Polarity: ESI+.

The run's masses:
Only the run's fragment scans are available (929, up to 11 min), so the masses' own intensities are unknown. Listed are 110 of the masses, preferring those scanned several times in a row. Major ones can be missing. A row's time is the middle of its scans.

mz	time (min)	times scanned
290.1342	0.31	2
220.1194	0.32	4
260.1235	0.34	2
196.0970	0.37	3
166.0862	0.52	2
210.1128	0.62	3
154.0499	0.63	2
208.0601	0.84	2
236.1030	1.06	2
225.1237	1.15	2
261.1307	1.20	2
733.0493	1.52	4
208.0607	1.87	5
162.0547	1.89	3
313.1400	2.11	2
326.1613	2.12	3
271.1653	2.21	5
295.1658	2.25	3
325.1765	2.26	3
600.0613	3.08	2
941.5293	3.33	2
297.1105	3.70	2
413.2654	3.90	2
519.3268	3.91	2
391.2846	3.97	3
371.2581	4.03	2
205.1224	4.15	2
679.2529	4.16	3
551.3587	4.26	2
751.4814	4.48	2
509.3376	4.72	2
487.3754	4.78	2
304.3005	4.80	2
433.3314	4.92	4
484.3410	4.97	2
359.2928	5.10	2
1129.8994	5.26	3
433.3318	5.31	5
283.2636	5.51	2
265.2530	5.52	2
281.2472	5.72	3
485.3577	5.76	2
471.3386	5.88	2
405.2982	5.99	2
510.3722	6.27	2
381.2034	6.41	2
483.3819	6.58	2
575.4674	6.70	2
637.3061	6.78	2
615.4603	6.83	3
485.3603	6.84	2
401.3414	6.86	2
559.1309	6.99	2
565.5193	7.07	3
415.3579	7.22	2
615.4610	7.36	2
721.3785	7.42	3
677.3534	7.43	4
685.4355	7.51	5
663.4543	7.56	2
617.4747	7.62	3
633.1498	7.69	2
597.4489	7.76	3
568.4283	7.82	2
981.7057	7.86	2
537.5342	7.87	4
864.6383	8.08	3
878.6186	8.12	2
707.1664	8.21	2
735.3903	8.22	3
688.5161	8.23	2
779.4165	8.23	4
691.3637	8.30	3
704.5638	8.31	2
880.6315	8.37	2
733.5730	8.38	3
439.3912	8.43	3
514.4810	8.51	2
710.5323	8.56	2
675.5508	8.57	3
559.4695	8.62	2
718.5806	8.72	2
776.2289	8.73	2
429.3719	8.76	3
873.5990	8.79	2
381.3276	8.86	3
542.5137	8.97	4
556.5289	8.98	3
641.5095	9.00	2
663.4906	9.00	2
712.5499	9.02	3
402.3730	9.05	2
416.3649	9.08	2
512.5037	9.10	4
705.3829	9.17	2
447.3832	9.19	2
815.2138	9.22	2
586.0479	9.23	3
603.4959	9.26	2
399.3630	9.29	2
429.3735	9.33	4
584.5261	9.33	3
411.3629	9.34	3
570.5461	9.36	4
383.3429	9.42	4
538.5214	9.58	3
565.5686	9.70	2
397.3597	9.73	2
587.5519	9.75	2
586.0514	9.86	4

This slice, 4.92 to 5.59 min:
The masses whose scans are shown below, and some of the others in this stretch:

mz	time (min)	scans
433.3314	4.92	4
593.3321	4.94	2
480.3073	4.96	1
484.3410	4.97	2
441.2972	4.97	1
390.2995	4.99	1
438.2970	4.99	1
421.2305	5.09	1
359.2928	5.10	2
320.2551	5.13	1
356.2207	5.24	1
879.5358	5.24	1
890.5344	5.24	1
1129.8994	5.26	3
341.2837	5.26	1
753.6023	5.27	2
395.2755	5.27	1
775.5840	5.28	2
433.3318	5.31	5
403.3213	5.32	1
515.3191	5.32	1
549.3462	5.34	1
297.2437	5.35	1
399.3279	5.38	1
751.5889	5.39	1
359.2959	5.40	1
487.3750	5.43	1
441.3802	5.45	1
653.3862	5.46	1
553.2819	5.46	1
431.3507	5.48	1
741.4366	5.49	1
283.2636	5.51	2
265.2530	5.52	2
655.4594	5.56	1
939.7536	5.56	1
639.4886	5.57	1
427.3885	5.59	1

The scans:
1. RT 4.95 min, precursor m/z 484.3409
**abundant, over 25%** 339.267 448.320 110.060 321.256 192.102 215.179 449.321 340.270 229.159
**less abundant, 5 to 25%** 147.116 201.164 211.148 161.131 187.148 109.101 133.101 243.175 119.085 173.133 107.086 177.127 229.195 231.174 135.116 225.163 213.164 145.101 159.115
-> Peaks explained: 448.320 C30H42NO2+, 339.267 C24H35O+, 110.060 C6H8NO+. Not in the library, but it fragments like Phe-DCA (CC(CCC(=O)NC(Cc1ccccc1)C(=O)O)C1CCC2C3CCC4CC(O)CCC4(C)C3CC(O)C12C) offset by -56.0262 = -C3H4O. So [M+H]+ of C30H45NO4. The link is tentative.

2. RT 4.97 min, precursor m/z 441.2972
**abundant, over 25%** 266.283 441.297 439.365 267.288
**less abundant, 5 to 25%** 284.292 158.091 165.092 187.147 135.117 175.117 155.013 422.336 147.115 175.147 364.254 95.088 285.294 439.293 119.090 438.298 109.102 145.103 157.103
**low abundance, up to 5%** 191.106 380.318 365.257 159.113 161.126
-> Tentative composition C26H42NaO4+. This ion alone may not settle the call.

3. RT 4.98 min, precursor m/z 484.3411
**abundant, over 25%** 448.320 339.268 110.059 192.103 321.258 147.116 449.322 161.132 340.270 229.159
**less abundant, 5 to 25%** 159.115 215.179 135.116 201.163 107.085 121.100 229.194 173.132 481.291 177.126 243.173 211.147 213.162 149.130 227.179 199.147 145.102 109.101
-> Fragments: 448.320 C30H42NO2+, 339.268 C24H35O+, 192.103 C11H14NO2+, 110.059 C6H8NO+. Level 3: related to the [M+H]+ ion of Phe-DCA, CC(CCC(=O)NC(Cc1ccccc1)C(=O)O)C1CCC2C3CCC4CC(O)CCC4(C)C3CC(O)C12C, with -C3H4O (-56.0262 Da). So [M+H]+ of C30H45NO4. The scaffold is a hypothesis.

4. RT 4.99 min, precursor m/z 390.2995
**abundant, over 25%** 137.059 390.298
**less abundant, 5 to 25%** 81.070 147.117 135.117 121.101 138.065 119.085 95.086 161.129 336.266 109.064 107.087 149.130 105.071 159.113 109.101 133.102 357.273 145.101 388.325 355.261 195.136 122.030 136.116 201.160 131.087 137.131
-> Peaks explained: 137.059 C8H9O2+, 81.070 C6H9+. Tentative composition C24H40NO3+. Likely class: Steroids and steroid derivatives.

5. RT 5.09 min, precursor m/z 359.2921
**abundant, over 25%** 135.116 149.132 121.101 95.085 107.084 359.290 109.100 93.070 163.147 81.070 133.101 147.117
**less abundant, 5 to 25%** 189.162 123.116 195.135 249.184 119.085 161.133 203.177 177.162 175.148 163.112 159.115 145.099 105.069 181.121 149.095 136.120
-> Peaks explained: 149.132 C11H17+, 135.116 C10H15+, 121.101 C9H13+, 95.085 C7H11+. Composition C24H39O2+; not identified further. Likely class: Steroids and steroid derivatives.

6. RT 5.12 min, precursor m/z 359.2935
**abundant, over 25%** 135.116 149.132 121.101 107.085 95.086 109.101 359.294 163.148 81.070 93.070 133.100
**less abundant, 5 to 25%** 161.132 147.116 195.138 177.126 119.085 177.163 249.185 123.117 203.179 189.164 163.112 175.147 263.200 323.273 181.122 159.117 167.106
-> Assigned ions: 149.132 C11H17+, 135.116 C10H15+, 121.101 C9H13+. Composition C24H39O2+; not identified further. Likely class: Steroids and steroid derivatives.

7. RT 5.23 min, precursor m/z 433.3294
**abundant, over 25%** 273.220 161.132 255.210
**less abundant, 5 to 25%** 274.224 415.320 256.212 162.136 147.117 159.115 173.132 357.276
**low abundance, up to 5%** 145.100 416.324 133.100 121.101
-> Fragment formulas: 273.220 C19H29O+, 161.132 C12H17+. Tentatively Barbourgenin, CC1C2C(CC3C4CCC5CC(O)CCC5(C)C4CCC32C)OC12CCC(CO)CO2 or a related isomer (C27H44O4, [M+H]+).

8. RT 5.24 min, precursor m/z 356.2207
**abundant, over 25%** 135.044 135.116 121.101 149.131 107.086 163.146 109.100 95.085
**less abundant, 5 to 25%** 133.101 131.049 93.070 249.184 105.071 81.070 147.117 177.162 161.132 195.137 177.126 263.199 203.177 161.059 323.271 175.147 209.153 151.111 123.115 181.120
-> Fragments: 149.131 C11H17+, 135.116 C10H15+, 135.044 C8H7O2+, 121.101 C9H13+. Tentative composition C22H30NO3+.

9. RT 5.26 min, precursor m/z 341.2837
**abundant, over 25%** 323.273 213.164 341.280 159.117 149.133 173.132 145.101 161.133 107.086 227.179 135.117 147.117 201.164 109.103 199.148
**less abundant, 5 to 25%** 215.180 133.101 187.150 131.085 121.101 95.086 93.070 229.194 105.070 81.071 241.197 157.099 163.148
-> Peaks explained: 323.273 C24H35+, 213.164 C16H21+, 173.132 C13H17+, 159.117 C12H15+, 149.133 C11H17+, 145.101 C11H13+. Composition C24H37O+; not identified further. Likely class: Steroids and steroid derivatives.

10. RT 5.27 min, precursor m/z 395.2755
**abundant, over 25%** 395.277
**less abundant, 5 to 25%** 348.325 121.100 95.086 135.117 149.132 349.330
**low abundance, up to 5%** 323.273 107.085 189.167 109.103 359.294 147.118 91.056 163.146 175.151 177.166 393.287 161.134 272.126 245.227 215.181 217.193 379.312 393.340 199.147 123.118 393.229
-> Tentative composition C23H39O5+. This ion alone may not settle the call.

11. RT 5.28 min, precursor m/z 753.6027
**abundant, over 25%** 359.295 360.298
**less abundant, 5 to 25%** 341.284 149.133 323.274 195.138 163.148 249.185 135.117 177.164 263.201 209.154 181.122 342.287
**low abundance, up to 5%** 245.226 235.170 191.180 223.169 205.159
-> Composition C48H81O6+; not identified further. Likely class: Steroids and steroid derivatives.

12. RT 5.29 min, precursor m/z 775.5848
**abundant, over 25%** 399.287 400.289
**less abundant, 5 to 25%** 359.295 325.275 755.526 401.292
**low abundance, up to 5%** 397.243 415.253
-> Composition C48H80NaO6+; not identified further. Likely class: Steroids and steroid derivatives.

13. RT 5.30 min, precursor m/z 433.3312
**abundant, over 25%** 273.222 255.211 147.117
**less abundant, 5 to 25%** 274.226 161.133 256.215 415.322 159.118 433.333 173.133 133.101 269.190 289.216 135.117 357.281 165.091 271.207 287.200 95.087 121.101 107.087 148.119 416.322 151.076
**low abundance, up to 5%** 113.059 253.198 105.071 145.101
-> Fragment formulas: 273.222 C19H29O+, 255.211 C19H27+, 161.133 C12H17+, 147.117 C11H15+. Composition C27H45O4+; not identified further.

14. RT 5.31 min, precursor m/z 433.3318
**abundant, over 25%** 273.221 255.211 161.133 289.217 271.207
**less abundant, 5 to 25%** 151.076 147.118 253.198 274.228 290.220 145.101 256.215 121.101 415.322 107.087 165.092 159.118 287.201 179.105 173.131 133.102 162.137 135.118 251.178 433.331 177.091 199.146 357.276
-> Fragments: 289.217 C19H29O2+, 273.221 C19H29O+, 271.207 C19H27O+, 255.211 C19H27+, 161.133 C12H17+, 151.076 C9H11O2+. Composition C27H45O4+; not identified further.

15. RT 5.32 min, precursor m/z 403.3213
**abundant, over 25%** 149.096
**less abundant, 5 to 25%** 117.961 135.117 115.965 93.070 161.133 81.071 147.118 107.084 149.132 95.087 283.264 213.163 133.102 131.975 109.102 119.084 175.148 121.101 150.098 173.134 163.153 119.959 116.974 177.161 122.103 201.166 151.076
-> Peaks explained: 149.096 C10H13O+, 135.117 C10H15+, 93.070 C7H9+. Tentative composition C26H43O3+.

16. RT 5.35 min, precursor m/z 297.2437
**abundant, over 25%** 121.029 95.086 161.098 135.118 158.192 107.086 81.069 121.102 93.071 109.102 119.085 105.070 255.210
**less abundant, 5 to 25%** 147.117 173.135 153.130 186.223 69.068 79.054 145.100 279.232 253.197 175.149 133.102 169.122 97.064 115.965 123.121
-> Fragment formulas: 135.118 C10H15+, 121.102 C9H13+, 109.102 C8H13+, 107.086 C8H11+, 95.086 C7H11+, 81.069 C6H9+. Composition C18H33O3+; not identified further.

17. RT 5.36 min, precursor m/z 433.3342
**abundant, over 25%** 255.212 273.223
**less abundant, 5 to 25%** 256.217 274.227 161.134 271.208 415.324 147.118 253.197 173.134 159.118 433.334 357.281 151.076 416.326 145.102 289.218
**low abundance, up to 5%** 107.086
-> Fragments: 273.223 C19H29O+, 255.212 C19H27+. Tentatively Barbourgenin, CC1C2C(CC3C4CCC5CC(O)CCC5(C)C4CCC32C)OC12CCC(CO)CO2 or a related isomer (C27H44O4, [M+H]+).

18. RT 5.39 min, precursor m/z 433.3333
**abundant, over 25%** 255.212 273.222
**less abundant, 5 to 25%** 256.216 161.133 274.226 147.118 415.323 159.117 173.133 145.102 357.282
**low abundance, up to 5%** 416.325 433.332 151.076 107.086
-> Assigned ions: 273.222 C19H29O+, 255.212 C19H27+. Tentatively Barbourgenin, CC1C2C(CC3C4CCC5CC(O)CCC5(C)C4CCC32C)OC12CCC(CO)CO2 or a related isomer (C27H44O4, [M+H]+).

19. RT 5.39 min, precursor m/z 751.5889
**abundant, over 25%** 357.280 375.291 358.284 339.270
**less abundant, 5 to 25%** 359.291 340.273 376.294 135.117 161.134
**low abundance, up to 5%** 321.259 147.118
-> Fragment formulas: 375.291 C24H39O3+, 357.280 C24H37O2+. Likely formula C48H78O6 ([M+H]+, ion C48H79O6+). Likely class: Steroids and steroid derivatives.
Chance of each structure for C48H78O6 [M+H]+: CC(CCC(=O)O)C1CCC2C3CCC4CC(OC(=O)CCC(C)C5CCC6C7CC(O)C8CC(O)CCC8(C)C7CCC56C)CCC4(C)C3CCC12C 0.12; CC(CCC(=O)OC1CCC2(C)C(CCC3C2CC(O)C2(C)C(C(C)CCC(=O)O)CCC32)C1)C1CCC2C3CCC4CC(O)CCC4(C)C3CCC12C 0.09; CC(CCC(=O)O)C1CCC2C3CCC4CC(OC(=O)CCC(C)C5CCC6C7CCC8CC(O)CCC8(C)C7CC(O)C56C)CCC4(C)C3CCC12C 0.08; CC(CCC(=O)OC1CCC2(C)C(C1)CC(O)C1C2CCC2(C)C(C(C)CCC(=O)O)CCC12)C1CCC2C3CCC4CC(O)CCC4(C)C3CCC12C (in silico) 0.06; CC(CCC(=O)O)C1CCC2C3CCC4CC(OC(=O)CCC(C)C5CCC6C7C(O)CC8CC(O)CCC8(C)C7CCC56C)CCC4(C)C3CCC12C 0.05; other 0.60

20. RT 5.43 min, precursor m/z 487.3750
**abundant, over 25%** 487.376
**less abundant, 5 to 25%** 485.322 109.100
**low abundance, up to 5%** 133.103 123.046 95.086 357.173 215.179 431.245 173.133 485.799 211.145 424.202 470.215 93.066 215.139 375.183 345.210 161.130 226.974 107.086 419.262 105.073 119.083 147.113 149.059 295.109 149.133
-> Low-mass fragments fit 173.133 C13H17+, 149.133 C11H17+, 107.086 C8H11+, 95.086 C7H11+.

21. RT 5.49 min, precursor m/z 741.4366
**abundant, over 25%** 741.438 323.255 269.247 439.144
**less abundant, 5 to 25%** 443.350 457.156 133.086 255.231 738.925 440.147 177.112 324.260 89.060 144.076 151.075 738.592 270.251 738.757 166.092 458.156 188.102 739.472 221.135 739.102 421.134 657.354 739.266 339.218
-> Low-mass fragments fit 144.076 C5H10N3O2+, 89.060 C4H9O2+. Commonly read as 89.060 (polyethylene glycol unit), though other structures fit.

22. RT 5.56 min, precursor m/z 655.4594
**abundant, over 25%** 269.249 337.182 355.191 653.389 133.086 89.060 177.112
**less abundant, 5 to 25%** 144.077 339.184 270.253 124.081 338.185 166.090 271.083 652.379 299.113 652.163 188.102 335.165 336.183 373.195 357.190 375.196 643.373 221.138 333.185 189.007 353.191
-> Low-mass fragments fit 89.060 C4H9O2+. Commonly read as 89.060 (polyethylene glycol unit), though other structures fit.

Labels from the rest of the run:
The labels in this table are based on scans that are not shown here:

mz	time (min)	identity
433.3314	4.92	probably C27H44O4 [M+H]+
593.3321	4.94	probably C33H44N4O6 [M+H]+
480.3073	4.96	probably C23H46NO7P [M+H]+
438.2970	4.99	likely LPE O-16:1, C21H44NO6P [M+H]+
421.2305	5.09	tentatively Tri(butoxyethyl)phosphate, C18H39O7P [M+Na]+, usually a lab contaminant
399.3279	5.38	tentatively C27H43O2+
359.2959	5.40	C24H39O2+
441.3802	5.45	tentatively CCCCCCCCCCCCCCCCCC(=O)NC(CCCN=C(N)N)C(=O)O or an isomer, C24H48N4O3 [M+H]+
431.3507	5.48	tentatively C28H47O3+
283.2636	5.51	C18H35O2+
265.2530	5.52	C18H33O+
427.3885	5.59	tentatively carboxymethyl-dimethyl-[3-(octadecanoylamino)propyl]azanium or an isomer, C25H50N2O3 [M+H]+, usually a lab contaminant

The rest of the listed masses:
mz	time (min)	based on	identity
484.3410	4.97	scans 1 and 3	probably C30H45NO4 [M+H]+
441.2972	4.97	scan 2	tentatively C26H42NaO4+
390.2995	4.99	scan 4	tentatively C24H40NO3+
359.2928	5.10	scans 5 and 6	C24H39O2+
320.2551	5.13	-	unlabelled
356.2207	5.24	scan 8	tentatively C22H30NO3+
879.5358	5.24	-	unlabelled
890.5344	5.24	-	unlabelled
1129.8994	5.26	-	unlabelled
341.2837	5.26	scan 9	C24H37O+
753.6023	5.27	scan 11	C48H81O6+
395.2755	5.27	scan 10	tentatively C23H39O5+
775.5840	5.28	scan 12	C48H80NaO6+
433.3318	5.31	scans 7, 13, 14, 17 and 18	tentatively Barbourgenin or an isomer, C27H44O4 [M+H]+
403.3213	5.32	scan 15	tentatively C26H43O3+
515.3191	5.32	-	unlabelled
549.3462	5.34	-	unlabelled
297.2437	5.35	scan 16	C18H33O3+
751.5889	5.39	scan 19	probably C48H78O6 [M+H]+
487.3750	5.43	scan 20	unlabelled
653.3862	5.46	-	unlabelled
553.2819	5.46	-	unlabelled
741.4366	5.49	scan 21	unlabelled
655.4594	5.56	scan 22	unlabelled
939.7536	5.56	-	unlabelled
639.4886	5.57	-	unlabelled